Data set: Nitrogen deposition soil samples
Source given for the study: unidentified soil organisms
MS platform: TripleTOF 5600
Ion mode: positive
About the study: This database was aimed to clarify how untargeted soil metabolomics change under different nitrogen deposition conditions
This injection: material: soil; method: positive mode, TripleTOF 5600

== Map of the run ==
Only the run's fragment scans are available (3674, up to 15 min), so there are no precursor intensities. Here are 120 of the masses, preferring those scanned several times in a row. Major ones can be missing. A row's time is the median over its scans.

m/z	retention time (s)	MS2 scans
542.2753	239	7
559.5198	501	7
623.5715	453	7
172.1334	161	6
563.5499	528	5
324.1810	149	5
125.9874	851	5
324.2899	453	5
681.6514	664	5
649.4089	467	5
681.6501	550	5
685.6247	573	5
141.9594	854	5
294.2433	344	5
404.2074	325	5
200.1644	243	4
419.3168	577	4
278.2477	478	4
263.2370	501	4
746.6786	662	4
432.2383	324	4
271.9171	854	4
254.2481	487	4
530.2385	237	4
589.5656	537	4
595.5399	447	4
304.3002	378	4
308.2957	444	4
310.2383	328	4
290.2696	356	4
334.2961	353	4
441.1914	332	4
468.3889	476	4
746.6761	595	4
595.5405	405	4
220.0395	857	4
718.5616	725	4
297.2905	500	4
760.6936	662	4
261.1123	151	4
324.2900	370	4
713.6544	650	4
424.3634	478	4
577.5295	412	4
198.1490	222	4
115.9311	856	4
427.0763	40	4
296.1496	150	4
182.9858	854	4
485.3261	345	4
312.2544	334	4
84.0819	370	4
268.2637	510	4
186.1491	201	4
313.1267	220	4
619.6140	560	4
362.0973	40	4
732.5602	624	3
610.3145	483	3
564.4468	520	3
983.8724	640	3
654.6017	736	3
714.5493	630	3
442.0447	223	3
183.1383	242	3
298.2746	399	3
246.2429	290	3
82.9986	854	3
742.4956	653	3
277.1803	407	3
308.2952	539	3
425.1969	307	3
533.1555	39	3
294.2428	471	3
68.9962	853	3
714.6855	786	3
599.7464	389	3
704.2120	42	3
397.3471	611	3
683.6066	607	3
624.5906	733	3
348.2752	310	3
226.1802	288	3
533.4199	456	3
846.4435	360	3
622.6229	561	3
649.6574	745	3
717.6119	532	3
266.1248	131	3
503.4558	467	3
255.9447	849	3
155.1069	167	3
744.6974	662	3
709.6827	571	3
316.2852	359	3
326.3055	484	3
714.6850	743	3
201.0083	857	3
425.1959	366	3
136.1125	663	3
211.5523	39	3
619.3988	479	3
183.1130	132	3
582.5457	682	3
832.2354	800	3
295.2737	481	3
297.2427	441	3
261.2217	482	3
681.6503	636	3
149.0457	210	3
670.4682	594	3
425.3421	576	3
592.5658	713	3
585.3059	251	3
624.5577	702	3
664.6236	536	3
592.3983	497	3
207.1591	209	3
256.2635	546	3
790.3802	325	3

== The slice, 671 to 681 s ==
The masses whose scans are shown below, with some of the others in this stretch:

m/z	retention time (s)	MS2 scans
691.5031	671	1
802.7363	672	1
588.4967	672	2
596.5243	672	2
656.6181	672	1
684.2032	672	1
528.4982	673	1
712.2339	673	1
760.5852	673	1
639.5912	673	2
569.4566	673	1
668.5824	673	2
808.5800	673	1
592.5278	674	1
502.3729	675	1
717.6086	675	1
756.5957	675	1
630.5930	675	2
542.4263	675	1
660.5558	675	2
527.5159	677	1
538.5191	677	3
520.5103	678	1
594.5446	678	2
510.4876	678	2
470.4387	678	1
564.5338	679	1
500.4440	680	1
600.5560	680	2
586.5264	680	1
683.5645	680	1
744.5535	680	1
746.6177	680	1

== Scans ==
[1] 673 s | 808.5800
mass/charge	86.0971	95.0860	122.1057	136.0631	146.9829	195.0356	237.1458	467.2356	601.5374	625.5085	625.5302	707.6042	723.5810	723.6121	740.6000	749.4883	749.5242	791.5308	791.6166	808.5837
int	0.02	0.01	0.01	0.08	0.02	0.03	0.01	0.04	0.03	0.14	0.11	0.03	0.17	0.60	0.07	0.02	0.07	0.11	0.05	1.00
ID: Best ion formula, uncertain: C44H84NNaO8P+. This ion alone may not settle the call.

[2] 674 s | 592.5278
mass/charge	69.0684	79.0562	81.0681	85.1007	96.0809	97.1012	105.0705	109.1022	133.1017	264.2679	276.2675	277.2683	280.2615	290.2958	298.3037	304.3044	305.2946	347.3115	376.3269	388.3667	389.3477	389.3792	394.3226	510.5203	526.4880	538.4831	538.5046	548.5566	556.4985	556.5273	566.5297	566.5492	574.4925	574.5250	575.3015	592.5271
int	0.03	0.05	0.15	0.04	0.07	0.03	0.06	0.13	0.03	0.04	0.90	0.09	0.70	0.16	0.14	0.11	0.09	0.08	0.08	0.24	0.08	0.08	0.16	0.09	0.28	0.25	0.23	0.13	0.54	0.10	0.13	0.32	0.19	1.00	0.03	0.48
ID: Likely the lipid Cer 37:3;O3 (C37H69NO4, [M+H]+). This scan alone may not settle the call. Estimated probability 0.71.
Peaks:
- 96.0809 C6H10N+
- 105.0705 C8H9+
- 109.1022 C8H13+
- 264.2679 C18H34N+
- 276.2675 C19H34N+
- 280.2615 C18H34NO+
- 389.3792 C27H49O+
- 526.4880 C32H64NO4+
- 538.4831 C33H64NO4+
- 538.5046 C37H64NO+
- 574.5250 C37H68NO3+
- 592.5271 C37H70NO4+ (precursor)

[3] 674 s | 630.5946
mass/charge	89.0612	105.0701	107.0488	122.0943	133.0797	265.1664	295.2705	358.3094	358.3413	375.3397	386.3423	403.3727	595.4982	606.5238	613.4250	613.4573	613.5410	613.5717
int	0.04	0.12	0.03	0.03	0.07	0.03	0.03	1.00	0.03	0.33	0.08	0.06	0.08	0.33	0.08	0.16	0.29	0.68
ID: [M+NH4]+ of C40H72N2O2; a weak lead is CCCCCCCCCCCCCCCC(=O)NCc1cccc(CNC(=O)CCCCCCCCCCCCCCC)c1 or something close to it. Estimated probability 0.65.
Peaks:
- 105.0701 C8H9+
- 358.3094 C24H40NO+
- 375.3397 C24H43N2O+
- 386.3423 C26H44NO+
- 403.3727 C26H47N2O+
- 613.5717 C40H73N2O2+

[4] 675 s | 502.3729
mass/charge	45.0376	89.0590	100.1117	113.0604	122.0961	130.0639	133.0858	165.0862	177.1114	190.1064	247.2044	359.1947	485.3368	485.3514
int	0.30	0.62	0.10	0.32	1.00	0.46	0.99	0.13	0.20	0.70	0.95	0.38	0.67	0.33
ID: Fragments with one fitting formula: 100.1117 C6H14N+, 89.0590 C4H9O2+. Often a marker: 89.0590 (polyethylene glycol unit); isomers are possible. Candidate ion formulas, none certain: C27H52NO7+, score 0.37. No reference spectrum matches.

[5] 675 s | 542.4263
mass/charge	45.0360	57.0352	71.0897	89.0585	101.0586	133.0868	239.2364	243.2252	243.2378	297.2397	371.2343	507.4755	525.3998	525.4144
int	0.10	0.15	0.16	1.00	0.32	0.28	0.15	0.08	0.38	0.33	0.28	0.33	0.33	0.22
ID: Losses from the precursor: NH3 to 525.3998. Fragments with one fitting formula: 89.0585 C4H9O2+. Often a marker: 89.0585 (polyethylene glycol unit); isomers are possible. No formula scored well. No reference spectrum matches.

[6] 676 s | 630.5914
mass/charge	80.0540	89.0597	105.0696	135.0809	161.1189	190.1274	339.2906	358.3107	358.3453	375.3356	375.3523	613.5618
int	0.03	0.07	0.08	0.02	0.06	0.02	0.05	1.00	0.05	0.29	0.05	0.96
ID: [M+NH4]+ of C40H72N2O2; a weak lead is CCCCCCCCCCCCCCCC(=O)NCc1cccc(CNC(=O)CCCCCCCCCCCCCCC)c1 or something close to it. Estimated probability 0.68.
Peaks:
- 105.0696 C8H9+
- 358.3107 C24H40NO+
- 375.3356 C24H43N2O+

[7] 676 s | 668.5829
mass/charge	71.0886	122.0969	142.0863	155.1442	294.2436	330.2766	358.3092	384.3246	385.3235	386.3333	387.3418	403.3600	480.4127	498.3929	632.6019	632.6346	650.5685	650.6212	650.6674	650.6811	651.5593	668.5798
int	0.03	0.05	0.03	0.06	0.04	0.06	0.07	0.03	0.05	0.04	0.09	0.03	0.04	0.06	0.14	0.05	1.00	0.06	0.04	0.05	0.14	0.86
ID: Best ion formula, uncertain: C40H78NO6+. Estimated probability 0.60.
Peaks:
- 122.0969 C8H12N+
- 155.1442 C10H19O+
- 294.2436 C18H32NO2+
- 358.3092 C24H40NO+
- 650.5685 C40H76NO5+
- 651.5593 C40H75O6+
- 668.5798 C40H78NO6+ (precursor)

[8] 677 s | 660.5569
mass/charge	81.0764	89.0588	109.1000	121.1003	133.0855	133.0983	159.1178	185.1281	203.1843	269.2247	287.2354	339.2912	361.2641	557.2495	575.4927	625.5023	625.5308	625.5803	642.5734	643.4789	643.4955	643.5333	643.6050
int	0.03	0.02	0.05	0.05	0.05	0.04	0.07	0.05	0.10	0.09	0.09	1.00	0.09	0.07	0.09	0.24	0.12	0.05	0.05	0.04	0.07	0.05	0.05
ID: Likely formula C41H70O5 ([M+NH4]+, ion C41H74NO5+). Estimated probability 0.99. Class: Glycerolipids.
Peaks:
- 109.1000 C8H13+
- 121.1003 C9H13+
- 159.1178 C12H15+
- 269.2247 C20H29+
- 287.2354 C20H31O+
- 339.2912 C21H39O3+
- 643.5333 C41H71O5+

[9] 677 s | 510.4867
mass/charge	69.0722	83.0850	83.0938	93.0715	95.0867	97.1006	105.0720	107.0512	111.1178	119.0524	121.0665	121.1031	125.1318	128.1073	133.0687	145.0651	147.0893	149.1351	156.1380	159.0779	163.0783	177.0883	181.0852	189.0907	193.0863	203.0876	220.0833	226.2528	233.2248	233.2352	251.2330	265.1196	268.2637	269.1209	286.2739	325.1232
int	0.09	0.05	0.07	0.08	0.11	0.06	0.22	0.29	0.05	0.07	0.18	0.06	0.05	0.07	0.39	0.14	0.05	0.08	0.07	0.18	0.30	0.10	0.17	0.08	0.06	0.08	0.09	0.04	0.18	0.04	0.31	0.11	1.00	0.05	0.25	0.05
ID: Ion formula C32H64NO3+; adduct and structure open. This scan alone may not settle the call.

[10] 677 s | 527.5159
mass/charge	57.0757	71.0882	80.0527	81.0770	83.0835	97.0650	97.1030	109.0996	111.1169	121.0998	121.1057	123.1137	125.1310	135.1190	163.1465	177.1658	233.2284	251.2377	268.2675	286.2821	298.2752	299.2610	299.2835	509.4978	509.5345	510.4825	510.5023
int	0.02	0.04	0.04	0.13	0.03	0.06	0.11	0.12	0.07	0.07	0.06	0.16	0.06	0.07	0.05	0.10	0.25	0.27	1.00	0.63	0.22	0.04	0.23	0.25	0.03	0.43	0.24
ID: Best ion formula, uncertain: C32H67N2O3+. This scan alone may not settle the call.

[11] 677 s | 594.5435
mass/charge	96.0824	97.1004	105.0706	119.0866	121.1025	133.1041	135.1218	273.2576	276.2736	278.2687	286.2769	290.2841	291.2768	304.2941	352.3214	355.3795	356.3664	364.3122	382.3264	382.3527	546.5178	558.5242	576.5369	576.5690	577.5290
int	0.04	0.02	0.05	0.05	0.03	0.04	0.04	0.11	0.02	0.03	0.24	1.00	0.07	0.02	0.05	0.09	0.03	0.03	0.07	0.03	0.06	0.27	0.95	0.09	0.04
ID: Likely the lipid Cer 37:2;O3 (C37H71NO4, [M+H]+). Estimated probability 0.87.
Peaks:
- 105.0706 C8H9+
- 119.0866 C9H11+
- 273.2576 C20H33+
- 286.2769 C17H36NO2+
- 290.2841 C20H36N+
- 352.3214 C22H42NO2+
- 558.5242 C37H68NO2+
- 576.5369 C37H70NO3+

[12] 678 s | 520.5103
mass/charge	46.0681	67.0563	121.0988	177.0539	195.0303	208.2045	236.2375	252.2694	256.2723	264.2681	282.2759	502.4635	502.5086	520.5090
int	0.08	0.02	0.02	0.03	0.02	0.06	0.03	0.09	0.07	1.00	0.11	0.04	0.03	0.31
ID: Ion formula C34H66NO2+; adduct and structure open. Estimated probability 1.00. Class: Sphingolipids.
Peaks:
- 208.2045 C14H26N+
- 252.2694 C17H34N+
- 264.2681 C18H34N+
- 520.5090 C34H66NO2+ (precursor)

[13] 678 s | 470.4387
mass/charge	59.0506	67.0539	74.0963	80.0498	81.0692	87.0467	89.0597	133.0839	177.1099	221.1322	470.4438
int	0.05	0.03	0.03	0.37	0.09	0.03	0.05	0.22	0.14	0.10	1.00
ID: Fragments with one fitting formula: 89.0597 C4H9O2+, 80.0498 C5H6N+, 74.0963 C4H12N+, 59.0506 C3H7O+. No formula scored well. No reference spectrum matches.

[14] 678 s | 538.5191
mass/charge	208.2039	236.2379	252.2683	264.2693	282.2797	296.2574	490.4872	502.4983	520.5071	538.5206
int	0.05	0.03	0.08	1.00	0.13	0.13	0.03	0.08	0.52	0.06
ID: [M+H]+ of Cer 18:1;O2/16:0, C34H67NO3 (rule-based lipid annotation).
Peaks:
- 252.2683 C17H34N+
- 264.2693 C18H34N+
- 282.2797 C18H36NO+
- 296.2574 C18H34NO2+
- 502.4983 C34H64NO+
- 520.5071 C34H66NO2+
- 538.5206 C34H68NO3+ (precursor)

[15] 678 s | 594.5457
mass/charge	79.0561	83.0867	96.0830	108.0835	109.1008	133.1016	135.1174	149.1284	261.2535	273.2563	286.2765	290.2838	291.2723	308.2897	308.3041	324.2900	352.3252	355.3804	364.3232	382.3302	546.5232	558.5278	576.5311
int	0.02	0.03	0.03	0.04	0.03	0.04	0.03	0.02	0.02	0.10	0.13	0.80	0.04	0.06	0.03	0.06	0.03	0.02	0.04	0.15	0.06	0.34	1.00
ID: Likely the lipid Cer 37:2;O3 (C37H71NO4, [M+H]+). Estimated probability 0.88.
Peaks:
- 133.1016 C10H13+
- 273.2563 C20H33+
- 286.2765 C17H36NO2+
- 290.2838 C20H36N+
- 324.2900 C20H38NO2+
- 364.3232 C23H42NO2+
- 382.3302 C23H44NO3+
- 546.5232 C36H68NO2+
- 558.5278 C37H68NO2+
- 576.5311 C37H70NO3+

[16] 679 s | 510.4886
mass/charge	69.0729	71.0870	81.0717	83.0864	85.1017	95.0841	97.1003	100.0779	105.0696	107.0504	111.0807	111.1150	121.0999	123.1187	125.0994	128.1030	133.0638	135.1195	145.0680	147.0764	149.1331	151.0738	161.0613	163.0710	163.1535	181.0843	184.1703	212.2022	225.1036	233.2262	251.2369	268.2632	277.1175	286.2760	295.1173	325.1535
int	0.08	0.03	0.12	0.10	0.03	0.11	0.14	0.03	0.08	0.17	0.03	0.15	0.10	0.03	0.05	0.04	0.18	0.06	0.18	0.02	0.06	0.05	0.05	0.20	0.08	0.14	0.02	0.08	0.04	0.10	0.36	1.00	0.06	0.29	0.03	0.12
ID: Likely formula C32H63NO3 ([M+H]+, ion C32H64NO3+). Estimated probability 0.75.
Peaks:
- 83.0864 C6H11+
- 97.1003 C7H13+
- 105.0696 C8H9+
- 107.0504 C7H7O+
- 121.0999 C9H13+
- 133.0638 C9H9O+
- 149.1331 C11H17+
- 212.2022 C13H26NO+
- 233.2262 C17H29+
- 251.2369 C17H31O+
- 268.2632 C17H34NO+
- 286.2760 C17H36NO2+

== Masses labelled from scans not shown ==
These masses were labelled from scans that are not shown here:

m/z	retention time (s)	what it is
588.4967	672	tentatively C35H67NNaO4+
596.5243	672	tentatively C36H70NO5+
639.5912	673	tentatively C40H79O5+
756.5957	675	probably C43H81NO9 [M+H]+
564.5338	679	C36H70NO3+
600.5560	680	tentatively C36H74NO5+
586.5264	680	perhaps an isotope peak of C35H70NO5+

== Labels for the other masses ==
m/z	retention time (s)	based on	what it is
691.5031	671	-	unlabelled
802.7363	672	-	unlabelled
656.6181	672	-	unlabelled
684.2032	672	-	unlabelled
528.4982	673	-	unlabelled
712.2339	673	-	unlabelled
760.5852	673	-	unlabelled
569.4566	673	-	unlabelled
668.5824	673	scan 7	tentatively C40H78NO6+
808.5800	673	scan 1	tentatively C44H84NNaO8P+
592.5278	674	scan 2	likely Cer 37:3;O3, C37H69NO4 [M+H]+
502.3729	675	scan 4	unlabelled
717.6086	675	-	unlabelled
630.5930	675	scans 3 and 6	tentatively CCCCCCCCCCCCCCCC(=O)NCc1cccc(CNC(=O)CCCCCCCCCCCCCCC)c1 or an isomer, C40H72N2O2 [M+NH4]+
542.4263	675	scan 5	unlabelled
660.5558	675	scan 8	probably C41H70O5 [M+NH4]+
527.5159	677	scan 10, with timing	probably [M+NH4]+ of the molecule that gives 510.4876 (C32H63NO3)
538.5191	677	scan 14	Cer 18:1;O2/16:0, C34H67NO3 [M+H]+
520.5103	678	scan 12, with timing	probably [M+H-H2O]+ of the molecule that gives 538.5191 (Cer 18:1;O2/16:0)
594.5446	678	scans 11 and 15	likely Cer 37:2;O3, C37H71NO4 [M+H]+
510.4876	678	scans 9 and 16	probably C32H63NO3 [M+H]+
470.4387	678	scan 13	unlabelled
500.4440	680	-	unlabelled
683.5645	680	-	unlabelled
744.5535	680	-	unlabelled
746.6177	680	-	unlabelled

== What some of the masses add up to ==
- At 677 s, 2 masses probably come from one molecule, Cer 18:1;O2/16:0 (C34H67NO3): 538.5191 [M+H]+ and 520.5103 [M+H-H2O]+.
- At 678 s, 2 masses probably come from one molecule, C32H63NO3: 510.4876 [M+H]+ and 527.5159 [M+NH4]+.